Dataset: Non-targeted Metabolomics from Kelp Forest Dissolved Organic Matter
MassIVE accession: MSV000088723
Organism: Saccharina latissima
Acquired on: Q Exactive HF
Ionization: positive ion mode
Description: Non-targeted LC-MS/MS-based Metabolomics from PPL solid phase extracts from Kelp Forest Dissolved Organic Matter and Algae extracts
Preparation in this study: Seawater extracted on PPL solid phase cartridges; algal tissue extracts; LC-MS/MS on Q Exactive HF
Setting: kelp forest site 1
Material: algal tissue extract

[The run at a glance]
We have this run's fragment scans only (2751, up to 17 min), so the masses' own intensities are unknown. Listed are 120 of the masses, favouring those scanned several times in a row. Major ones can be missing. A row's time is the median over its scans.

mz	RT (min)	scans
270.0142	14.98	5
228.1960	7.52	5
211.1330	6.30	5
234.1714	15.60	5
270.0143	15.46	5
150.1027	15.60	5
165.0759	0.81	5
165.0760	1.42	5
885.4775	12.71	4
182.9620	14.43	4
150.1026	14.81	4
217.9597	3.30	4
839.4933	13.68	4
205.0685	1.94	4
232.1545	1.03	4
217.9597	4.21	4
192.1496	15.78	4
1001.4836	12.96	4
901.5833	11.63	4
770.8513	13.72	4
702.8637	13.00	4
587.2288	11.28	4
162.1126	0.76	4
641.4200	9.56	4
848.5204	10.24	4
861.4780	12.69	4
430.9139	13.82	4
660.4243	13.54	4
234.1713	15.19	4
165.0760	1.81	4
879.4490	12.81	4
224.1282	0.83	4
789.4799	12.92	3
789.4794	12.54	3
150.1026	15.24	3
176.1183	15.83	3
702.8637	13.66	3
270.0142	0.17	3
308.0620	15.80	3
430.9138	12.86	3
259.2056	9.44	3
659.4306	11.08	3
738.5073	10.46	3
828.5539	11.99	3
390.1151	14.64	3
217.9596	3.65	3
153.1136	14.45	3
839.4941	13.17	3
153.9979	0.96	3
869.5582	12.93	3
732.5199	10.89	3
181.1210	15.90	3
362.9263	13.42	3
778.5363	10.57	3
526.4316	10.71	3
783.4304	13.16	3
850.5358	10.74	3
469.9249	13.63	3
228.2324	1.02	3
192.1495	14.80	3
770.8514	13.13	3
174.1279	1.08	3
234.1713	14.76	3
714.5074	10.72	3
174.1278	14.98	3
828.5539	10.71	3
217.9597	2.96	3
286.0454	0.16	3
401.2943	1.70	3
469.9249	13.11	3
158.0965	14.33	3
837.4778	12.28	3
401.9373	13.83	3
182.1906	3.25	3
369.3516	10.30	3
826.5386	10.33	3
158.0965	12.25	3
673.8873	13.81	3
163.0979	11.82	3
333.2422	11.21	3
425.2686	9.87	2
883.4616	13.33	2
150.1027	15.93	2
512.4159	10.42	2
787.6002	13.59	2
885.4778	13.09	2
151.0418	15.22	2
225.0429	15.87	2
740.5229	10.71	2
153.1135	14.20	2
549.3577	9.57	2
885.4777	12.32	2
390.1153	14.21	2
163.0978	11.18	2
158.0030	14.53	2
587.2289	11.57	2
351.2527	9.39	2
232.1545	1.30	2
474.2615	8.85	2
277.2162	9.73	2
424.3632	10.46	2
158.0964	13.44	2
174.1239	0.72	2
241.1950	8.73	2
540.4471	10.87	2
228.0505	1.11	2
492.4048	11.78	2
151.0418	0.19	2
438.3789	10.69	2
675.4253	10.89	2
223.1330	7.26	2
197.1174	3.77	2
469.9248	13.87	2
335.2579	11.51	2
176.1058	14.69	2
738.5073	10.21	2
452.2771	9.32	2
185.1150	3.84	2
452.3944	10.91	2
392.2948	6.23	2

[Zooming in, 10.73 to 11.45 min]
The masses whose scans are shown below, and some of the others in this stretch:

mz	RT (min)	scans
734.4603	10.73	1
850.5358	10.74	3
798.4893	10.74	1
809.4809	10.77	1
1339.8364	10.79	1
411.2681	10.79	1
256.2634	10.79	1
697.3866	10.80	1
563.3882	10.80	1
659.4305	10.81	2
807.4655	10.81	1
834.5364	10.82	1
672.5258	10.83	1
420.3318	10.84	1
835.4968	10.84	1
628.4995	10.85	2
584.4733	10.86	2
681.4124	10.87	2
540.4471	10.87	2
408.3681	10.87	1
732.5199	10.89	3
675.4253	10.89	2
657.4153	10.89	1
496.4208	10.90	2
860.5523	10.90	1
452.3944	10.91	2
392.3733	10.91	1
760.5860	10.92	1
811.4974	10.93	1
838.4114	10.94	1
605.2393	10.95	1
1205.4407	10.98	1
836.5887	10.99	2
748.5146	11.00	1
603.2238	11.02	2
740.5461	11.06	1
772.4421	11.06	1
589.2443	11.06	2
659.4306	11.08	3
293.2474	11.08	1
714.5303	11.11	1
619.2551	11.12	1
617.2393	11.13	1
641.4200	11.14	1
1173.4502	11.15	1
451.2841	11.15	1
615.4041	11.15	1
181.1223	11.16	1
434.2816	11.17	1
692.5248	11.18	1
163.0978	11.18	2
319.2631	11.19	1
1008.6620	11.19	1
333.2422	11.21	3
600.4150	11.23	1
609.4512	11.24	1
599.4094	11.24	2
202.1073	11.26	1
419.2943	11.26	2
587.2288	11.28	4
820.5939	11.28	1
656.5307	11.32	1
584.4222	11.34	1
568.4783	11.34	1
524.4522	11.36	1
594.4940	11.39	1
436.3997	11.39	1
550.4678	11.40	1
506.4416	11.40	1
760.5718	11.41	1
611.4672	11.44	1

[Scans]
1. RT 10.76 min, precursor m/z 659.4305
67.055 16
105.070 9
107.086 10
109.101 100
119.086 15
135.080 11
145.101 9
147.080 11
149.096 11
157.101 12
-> Level 2: Fucoxanthin | C42H58O6 | [M+H]+ | CC(=O)OC1CC(C)(C)C(=C=CC(C)=CC=CC(C)=CC=CC=C(C)C=CC=C(C)C(=O)CC23OC2(C)CC(O)CC3(C)C)C(C)(O)C1 Regioisomers cannot be ruled out by MS2. (Prenol lipids).
Annotated peaks:
m/z 67.055 C5H7+
m/z 105.070 C8H9+
m/z 107.086 C8H11+
m/z 109.101 C8H13+
m/z 119.086 C9H11+
m/z 135.080 C9H11O+
m/z 145.101 C11H13+
m/z 147.080 C10H11O+
m/z 149.096 C10H13O+
m/z 157.101 C12H13+

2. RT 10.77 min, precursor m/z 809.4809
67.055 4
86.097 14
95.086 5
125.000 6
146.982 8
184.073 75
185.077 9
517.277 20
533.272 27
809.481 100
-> Small ions: 95.086 C7H11+, 86.097 C5H12N+, 67.055 C5H7+.

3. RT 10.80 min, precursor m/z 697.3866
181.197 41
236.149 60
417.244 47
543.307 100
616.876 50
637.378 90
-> Comes out with scan 1, and the two masses fit one molecule, C42H58O6, as [M+H]+ there and [M+K]+ here. That would make the ion C42H58KO6+.

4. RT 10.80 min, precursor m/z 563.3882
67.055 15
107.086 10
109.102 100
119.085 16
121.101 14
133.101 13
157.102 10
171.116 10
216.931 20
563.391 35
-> Best ion formula, uncertain: C40H51O2+. (p = 0.53).
Ranked candidates for C40H52O3 [M+H-H2O]+:
0.07 CC(C#CC1=C(C)C=CCC1(C)C)=CC=CC(C)=CC=CC=C(C)C=CC=C(C)C(O)=CC(=O)C1(C)CC(O)CC1(C)C (in silico)
0.05 CC(C#CC1=C(C)C=CCC1(C)C)=CC=CC(C)=CC=CC=C(C)C=CC=C(C)C(=O)CC1(O)C(C)CC(=O)CC1(C)C (in silico)
0.88 none of these
Annotated peaks:
m/z 67.055 C5H7+
m/z 107.086 C8H11+
m/z 109.102 C8H13+
m/z 119.085 C9H11+
m/z 121.101 C9H13+
m/z 133.101 C10H13+
m/z 157.102 C12H13+
m/z 563.391 C40H51O2+ precursor

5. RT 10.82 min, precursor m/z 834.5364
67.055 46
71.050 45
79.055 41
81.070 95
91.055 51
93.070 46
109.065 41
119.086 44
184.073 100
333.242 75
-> Small ions: 119.086 C9H11+, 109.065 C7H9O+, 93.070 C7H9+, 91.055 C7H7+, 81.070 C6H9+, 79.055 C6H7+, 71.050 C4H7O+, 67.055 C5H7+.

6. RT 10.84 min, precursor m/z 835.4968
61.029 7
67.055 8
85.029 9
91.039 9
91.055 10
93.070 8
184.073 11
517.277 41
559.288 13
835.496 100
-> Small ions: 93.070 C7H9+, 91.055 C7H7+, 91.039 C3H7O3+, 85.029 C4H5O2+, 67.055 C5H7+, 61.029 C2H5O2+.

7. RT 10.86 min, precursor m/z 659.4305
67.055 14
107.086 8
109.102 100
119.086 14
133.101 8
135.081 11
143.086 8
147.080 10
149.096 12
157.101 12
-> [M+H]+, C42H58O6, CC(=O)OC1CC(C)(C)C(=C=CC(C)=CC=CC(C)=CC=CC=C(C)C=CC=C(C)C(=O)CC23OC2(C)CC(O)CC3(C)C)C(C)(O)C1, Fucoxanthin [level 2] Regioisomers cannot be ruled out by MS2. Compound class: Prenol lipids.
Annotated peaks:
m/z 67.055 C5H7+
m/z 107.086 C8H11+
m/z 109.102 C8H13+
m/z 119.086 C9H11+
m/z 133.101 C10H13+
m/z 135.081 C9H11O+
m/z 143.086 C11H11+
m/z 147.080 C10H11O+
m/z 149.096 C10H13O+
m/z 157.101 C12H13+

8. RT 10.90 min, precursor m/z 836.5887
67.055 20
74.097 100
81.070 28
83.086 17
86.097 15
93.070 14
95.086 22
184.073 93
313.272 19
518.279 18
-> Small ions: 95.086 C7H11+, 93.070 C7H9+, 86.097 C5H12N+, 83.086 C6H11+, 81.070 C6H9+, 74.097 C4H12N+, 67.055 C5H7+.

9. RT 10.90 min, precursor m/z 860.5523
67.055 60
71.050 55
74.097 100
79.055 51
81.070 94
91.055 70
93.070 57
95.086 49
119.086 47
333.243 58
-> Small ions: 119.086 C9H11+, 95.086 C7H11+, 93.070 C7H9+, 91.055 C7H7+, 81.070 C6H9+, 79.055 C6H7+, 74.097 C4H12N+, 71.050 C4H7O+, 67.055 C5H7+.

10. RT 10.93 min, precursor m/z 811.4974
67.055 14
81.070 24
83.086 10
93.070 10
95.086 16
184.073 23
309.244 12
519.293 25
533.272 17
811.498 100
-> Small ions: 95.086 C7H11+, 93.070 C7H9+, 83.086 C6H11+, 81.070 C6H9+, 67.055 C5H7+.

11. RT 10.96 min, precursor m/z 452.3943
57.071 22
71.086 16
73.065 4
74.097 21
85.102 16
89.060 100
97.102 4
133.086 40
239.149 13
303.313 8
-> Ion formula C24H54NO6+; adduct and structure open. (p = 1.00). Likely class: Organooxygen compounds.
Annotated peaks:
m/z 57.071 C4H9+
m/z 71.086 C5H11+
m/z 73.065 C4H9O+
m/z 85.102 C6H13+
m/z 239.149 C10H23O6+

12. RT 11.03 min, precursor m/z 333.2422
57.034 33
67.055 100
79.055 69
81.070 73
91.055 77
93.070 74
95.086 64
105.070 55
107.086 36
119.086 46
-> Ion formula C21H33O3+; adduct and structure open. (p = 1.00).
Annotated peaks:
m/z 57.034 C3H5O+
m/z 67.055 C5H7+
m/z 79.055 C6H7+
m/z 81.070 C6H9+
m/z 91.055 C7H7+
m/z 93.070 C7H9+
m/z 95.086 C7H11+
m/z 105.070 C8H9+
m/z 107.086 C8H11+
m/z 119.086 C9H11+

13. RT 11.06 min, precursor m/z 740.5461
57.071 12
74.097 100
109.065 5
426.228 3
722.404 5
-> Formula candidates: C45H74NO7+ 0.82. If right, neutral C45H73NO7, [M+H]+. If C45H74NO7+: assigned ions: 109.065 C7H9O+, 74.097 C4H12N+, 57.071 C4H9+.

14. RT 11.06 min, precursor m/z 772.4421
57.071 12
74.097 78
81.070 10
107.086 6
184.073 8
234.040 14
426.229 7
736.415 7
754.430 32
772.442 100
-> Small ions: 107.086 C8H11+, 81.070 C6H9+, 74.097 C4H12N+, 57.071 C4H9+.

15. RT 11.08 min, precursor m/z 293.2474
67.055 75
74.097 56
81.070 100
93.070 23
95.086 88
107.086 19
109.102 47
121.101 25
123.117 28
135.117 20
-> A weak lead: FA 18:3 methyl ester, C19H32O2, [M+H]+. (p = 0.58).
Annotated peaks:
m/z 67.055 C5H7+
m/z 81.070 C6H9+
m/z 93.070 C7H9+
m/z 95.086 C7H11+
m/z 107.086 C8H11+
m/z 109.102 C8H13+
m/z 121.101 C9H13+
m/z 123.117 C9H15+
m/z 135.117 C10H15+

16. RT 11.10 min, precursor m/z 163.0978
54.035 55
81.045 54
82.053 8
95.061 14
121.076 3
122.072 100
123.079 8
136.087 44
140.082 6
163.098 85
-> Ion formula C8H11N4+; adduct and structure open. (p = 1.00).
Annotated peaks:
m/z 54.035 C3H4N+
m/z 81.045 C4H5N2+
m/z 95.061 C5H7N2+
m/z 122.072 C6H8N3+
m/z 136.087 C7H10N3+
m/z 163.098 C8H11N4+ precursor

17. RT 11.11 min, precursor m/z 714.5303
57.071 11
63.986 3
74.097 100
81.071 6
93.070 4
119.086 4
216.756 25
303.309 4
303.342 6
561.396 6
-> Small ions: 81.071 C6H9+, 74.097 C4H12N+.

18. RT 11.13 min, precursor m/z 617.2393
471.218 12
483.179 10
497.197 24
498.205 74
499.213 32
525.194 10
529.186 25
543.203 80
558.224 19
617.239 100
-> Best ion formula, uncertain: C36H33N4O6+. (p = 0.68).
Ranked candidates for C36H32N4O6 [M+H]+:
0.07 C=CC1=C(C)C2=NC1=CC1=NC(=CC3=NC4=C(C5=NC(=C2)C(C)=C5C=CC(=O)OC)C(O)(C(=O)OC)C(=O)C4=C3C)C(CC)=C1C (in silico)
0.03 C=CC1=C(C)c2cc3[nH]c(cc4nc(c5c6[nH]c(cc1n2)c(CC)c6C(=O)C5(O)C(=O)OC)C(C=CC(=O)O)=C4C)c(C)c3C=C (in silico)
0.90 none of these
Annotated peaks:
m/z 483.179 C28H25N3O5+•
m/z 497.197 C31H29O6+
m/z 525.194 C33H25N4O3+
m/z 543.203 C33H27N4O4+
m/z 617.239 C36H33N4O6+ precursor

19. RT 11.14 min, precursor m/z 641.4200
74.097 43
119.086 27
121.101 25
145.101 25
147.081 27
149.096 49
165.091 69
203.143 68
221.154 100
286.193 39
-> Ion formula C42H57O5+; adduct and structure open. (p = 0.95).
Annotated peaks:
m/z 119.086 C9H11+
m/z 121.101 C9H13+
m/z 145.101 C11H13+
m/z 147.081 C10H11O+
m/z 149.096 C10H13O+
m/z 165.091 C10H13O2+
m/z 203.143 C14H19O+
m/z 221.154 C14H21O2+
m/z 286.193 C19H26O2+•

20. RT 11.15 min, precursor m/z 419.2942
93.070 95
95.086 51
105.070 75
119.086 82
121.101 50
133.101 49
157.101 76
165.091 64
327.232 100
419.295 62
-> Best ion formula, uncertain: C29H39O2+. (p = 0.53).
Annotated peaks:
m/z 93.070 C7H9+
m/z 95.086 C7H11+
m/z 105.070 C8H9+
m/z 119.086 C9H11+
m/z 121.101 C9H13+
m/z 133.101 C10H13+
m/z 157.101 C12H13+
m/z 165.091 C10H13O2+
m/z 419.295 C29H39O2+ precursor

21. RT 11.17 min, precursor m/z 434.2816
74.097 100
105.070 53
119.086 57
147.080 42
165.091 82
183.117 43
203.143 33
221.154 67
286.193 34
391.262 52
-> Small ions: 119.086 C9H11+, 105.070 C8H9+, 74.097 C4H12N+.

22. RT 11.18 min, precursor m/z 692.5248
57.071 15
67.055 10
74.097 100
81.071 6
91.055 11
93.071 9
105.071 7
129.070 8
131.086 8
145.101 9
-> Small ions: 131.086 C10H11+, 129.070 C10H9+, 105.071 C8H9+, 91.055 C7H7+, 81.071 C6H9+, 74.097 C4H12N+, 67.055 C5H7+, 57.071 C4H9+.

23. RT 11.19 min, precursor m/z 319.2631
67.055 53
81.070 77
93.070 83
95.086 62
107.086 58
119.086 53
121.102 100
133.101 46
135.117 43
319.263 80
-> A weak lead: FA 20:3;O methyl ester, C21H36O3, [M+H-H2O]+. (p = 0.74).
Annotated peaks:
m/z 67.055 C5H7+
m/z 81.070 C6H9+
m/z 93.070 C7H9+
m/z 95.086 C7H11+
m/z 107.086 C8H11+
m/z 119.086 C9H11+
m/z 121.102 C9H13+
m/z 133.101 C10H13+
m/z 135.117 C10H15+
m/z 319.263 C21H35O2+ precursor

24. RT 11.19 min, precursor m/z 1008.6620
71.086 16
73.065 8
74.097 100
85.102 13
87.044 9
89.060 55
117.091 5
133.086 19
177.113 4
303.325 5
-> Small ions: 133.086 C6H13O3+, 117.091 C6H13O2+, 89.060 C4H9O2+, 87.044 C4H7O2+, 85.102 C6H13+, 74.097 C4H12N+, 73.065 C4H9O+, 71.086 C5H11+.

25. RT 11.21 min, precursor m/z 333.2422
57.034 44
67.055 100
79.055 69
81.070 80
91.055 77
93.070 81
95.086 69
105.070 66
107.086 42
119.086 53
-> Ion formula C21H33O3+; adduct and structure open. (p = 1.00).
Annotated peaks:
m/z 57.034 C3H5O+
m/z 67.055 C5H7+
m/z 79.055 C6H7+
m/z 81.070 C6H9+
m/z 91.055 C7H7+
m/z 93.070 C7H9+
m/z 95.086 C7H11+
m/z 105.070 C8H9+
m/z 107.086 C8H11+
m/z 119.086 C9H11+

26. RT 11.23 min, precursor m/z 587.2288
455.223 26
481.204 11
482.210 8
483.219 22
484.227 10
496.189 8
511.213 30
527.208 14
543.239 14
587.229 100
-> Likely formula C35H30N4O5 ([M+H]+, ion C35H31N4O5+). (p = 0.74). Likely class: Tetrapyrroles and derivatives.
Annotated peaks:
m/z 481.204 C32H25N4O+
m/z 496.189 C29H26N3O5+
m/z 511.213 C33H27N4O2+
m/z 543.239 C34H31N4O3+
m/z 587.229 C35H31N4O5+ precursor

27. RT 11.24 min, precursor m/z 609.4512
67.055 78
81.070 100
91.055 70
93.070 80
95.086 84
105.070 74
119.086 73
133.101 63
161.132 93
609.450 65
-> Best ion formula, uncertain: C39H61O5+.
Annotated peaks:
m/z 67.055 C5H7+
m/z 81.070 C6H9+
m/z 91.055 C7H7+
m/z 93.070 C7H9+
m/z 95.086 C7H11+
m/z 105.070 C8H9+
m/z 119.086 C9H11+
m/z 133.101 C10H13+
m/z 161.132 C12H17+
m/z 609.450 C39H61O5+ precursor

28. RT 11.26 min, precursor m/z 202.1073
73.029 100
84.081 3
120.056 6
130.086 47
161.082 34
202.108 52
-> Ion formula C9H16NO4+; adduct and structure open. (p = 0.97). Likely class: Carboxylic acids and derivatives. A better scan would help confirm this.
Annotated peaks:
m/z 73.029 C3H5O2+
m/z 130.086 C6H12NO2+
m/z 161.082 C7H13O4+
m/z 202.108 C9H16NO4+ precursor

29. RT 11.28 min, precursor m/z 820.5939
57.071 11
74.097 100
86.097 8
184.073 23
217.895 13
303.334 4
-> Small ions: 86.097 C5H12N+, 74.097 C4H12N+.

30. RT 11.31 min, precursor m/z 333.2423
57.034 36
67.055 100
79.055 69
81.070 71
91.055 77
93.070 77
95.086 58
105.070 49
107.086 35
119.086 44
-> Ion formula C21H33O3+; adduct and structure open. (p = 1.00).
Annotated peaks:
m/z 57.034 C3H5O+
m/z 67.055 C5H7+
m/z 79.055 C6H7+
m/z 81.070 C6H9+
m/z 91.055 C7H7+
m/z 93.070 C7H9+
m/z 95.086 C7H11+
m/z 105.070 C8H9+
m/z 107.086 C8H11+
m/z 119.086 C9H11+

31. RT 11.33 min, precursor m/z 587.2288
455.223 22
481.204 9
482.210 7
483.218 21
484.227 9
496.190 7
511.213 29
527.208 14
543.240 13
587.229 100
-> Likely formula C35H30N4O5 ([M+H]+, ion C35H31N4O5+). (p = 0.74). Likely class: Tetrapyrroles and derivatives.
Annotated peaks:
m/z 481.204 C32H25N4O+
m/z 496.190 C29H26N3O5+
m/z 511.213 C33H27N4O2+
m/z 543.240 C34H31N4O3+
m/z 587.229 C35H31N4O5+ precursor

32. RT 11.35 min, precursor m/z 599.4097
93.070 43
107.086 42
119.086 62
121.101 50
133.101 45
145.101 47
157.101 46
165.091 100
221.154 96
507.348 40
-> Best ion formula, uncertain: C40H55O4+. (p = 0.72).
Annotated peaks:
m/z 93.070 C7H9+
m/z 107.086 C8H11+
m/z 119.086 C9H11+
m/z 121.101 C9H13+
m/z 133.101 C10H13+
m/z 145.101 C11H13+
m/z 157.101 C12H13+
m/z 165.091 C10H13O2+
m/z 221.154 C14H21O2+
m/z 507.348 C33H47O4+

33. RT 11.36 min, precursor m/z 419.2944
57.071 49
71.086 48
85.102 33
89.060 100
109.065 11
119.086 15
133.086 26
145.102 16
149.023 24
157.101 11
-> Small ions: 157.101 C12H13+, 149.023 C8H5O3+, 145.102 C11H13+, 133.086 C6H13O3+, 119.086 C9H11+, 109.065 C7H9O+, 89.060 C4H9O2+, 85.102 C6H13+, 71.086 C5H11+, 57.071 C4H9+.

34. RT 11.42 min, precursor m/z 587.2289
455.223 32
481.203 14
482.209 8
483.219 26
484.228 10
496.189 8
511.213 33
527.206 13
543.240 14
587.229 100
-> Likely formula C35H30N4O5 ([M+H]+, ion C35H31N4O5+). (p = 0.74). Likely class: Tetrapyrroles and derivatives.
Annotated peaks:
m/z 482.209 C29H28N3O4+
m/z 484.228 C34H30NO2+
m/z 496.189 C29H26N3O5+
m/z 511.213 C33H27N4O2+
m/z 543.240 C34H31N4O3+
m/z 587.229 C35H31N4O5+ precursor

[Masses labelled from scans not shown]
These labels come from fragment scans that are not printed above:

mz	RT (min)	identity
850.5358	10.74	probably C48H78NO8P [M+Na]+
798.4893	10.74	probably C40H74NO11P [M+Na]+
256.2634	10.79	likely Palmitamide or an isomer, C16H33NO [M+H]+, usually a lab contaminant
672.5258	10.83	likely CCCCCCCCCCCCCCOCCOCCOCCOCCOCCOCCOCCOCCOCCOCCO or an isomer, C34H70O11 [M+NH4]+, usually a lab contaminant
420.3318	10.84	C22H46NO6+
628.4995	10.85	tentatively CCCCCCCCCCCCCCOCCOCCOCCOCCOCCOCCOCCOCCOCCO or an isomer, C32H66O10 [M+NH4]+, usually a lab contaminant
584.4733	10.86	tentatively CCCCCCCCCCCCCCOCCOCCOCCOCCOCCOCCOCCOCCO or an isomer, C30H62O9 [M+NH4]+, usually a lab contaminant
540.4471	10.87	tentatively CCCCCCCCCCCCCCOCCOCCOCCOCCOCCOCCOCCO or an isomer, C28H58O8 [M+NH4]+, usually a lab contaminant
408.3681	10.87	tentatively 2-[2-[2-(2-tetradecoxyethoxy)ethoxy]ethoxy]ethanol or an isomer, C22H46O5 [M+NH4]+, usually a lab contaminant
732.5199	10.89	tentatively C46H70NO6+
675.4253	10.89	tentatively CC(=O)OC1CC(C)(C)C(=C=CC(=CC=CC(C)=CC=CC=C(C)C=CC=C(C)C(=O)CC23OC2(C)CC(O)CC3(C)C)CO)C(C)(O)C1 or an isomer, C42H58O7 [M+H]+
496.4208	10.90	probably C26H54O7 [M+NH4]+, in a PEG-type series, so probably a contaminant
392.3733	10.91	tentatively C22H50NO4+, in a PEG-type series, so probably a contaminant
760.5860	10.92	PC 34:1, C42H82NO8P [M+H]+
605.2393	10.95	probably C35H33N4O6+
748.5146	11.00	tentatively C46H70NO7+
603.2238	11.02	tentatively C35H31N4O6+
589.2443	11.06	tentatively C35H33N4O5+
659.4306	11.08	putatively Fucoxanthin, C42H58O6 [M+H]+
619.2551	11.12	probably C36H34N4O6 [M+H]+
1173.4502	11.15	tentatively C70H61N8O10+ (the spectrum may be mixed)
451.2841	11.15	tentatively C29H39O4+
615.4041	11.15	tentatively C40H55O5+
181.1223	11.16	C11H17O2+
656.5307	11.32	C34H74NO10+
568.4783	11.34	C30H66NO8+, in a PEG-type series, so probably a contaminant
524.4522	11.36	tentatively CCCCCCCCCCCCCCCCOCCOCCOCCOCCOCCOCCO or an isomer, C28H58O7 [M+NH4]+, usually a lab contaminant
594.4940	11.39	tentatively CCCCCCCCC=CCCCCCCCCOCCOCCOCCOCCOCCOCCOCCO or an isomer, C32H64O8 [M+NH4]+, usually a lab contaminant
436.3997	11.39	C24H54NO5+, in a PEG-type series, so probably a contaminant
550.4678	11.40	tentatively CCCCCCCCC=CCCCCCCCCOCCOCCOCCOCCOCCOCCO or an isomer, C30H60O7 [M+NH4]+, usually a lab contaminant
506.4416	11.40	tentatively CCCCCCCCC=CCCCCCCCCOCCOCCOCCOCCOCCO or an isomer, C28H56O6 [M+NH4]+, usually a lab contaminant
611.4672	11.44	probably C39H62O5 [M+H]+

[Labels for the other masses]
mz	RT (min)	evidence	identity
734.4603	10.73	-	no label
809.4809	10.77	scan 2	no label
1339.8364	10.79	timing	probably [2M+Na]+ of the molecule that gives 659.4305 (putatively Fucoxanthin)
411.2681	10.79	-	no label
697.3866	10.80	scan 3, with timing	probably [M+K]+ of the molecule that gives 659.4305 (putatively Fucoxanthin)
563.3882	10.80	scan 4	tentatively C40H51O2+
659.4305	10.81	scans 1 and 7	putatively Fucoxanthin, C42H58O6 [M+H]+
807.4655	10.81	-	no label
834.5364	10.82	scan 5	no label
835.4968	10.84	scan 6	no label
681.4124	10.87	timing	probably [M+Na]+ of the molecule that gives 659.4305 (putatively Fucoxanthin)
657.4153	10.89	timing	probably [M+H-H2O]+ of the molecule that gives 675.4253 (C42H58O7)
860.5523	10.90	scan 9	no label
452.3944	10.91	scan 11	C24H54NO6+, in a PEG-type series, so probably a contaminant
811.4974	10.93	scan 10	no label
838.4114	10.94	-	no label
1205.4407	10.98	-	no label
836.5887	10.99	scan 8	no label
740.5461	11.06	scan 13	no label
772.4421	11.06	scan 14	no label
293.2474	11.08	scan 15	tentatively FA 18:3 methyl ester, C19H32O2 [M+H]+
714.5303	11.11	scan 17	no label
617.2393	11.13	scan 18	tentatively C36H33N4O6+
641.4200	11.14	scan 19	C42H57O5+
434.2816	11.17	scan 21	no label
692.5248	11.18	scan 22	no label
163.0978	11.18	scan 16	C8H11N4+
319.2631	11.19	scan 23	tentatively FA 20:3;O methyl ester, C21H36O3 [M+H-H2O]+
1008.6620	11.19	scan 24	no label
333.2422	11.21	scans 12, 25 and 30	C21H33O3+
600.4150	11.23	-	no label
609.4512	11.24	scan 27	tentatively C39H61O5+
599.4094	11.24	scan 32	tentatively C40H55O4+
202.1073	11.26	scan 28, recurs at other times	probably C9H16NO4+ (perhaps background, or a peak's tail)
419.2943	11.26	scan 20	tentatively C29H39O2+
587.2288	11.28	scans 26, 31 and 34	probably C35H30N4O5 [M+H]+
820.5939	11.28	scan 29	no label
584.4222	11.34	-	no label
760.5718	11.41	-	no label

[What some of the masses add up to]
- At 10.81 min, 4 masses probably come from one molecule, putatively Fucoxanthin (C42H58O6): 659.4305 [M+H]+, 681.4124 [M+Na]+, 697.3866 [M+K]+ and 1339.8364 [2M+Na]+.
- At 10.89 min, 2 masses probably come from one molecule, tentatively CC(=O)OC1CC(C)(C)C(=C=CC(=CC=CC(C)=CC=CC=C(C)C=CC=C(C)C(=O)CC23OC2(C)CC(O)CC3(C)C)CO)C(C)(O)C1 or an isomer (C42H58O7): 675.4253 [M+H]+ and 657.4153 [M+H-H2O]+.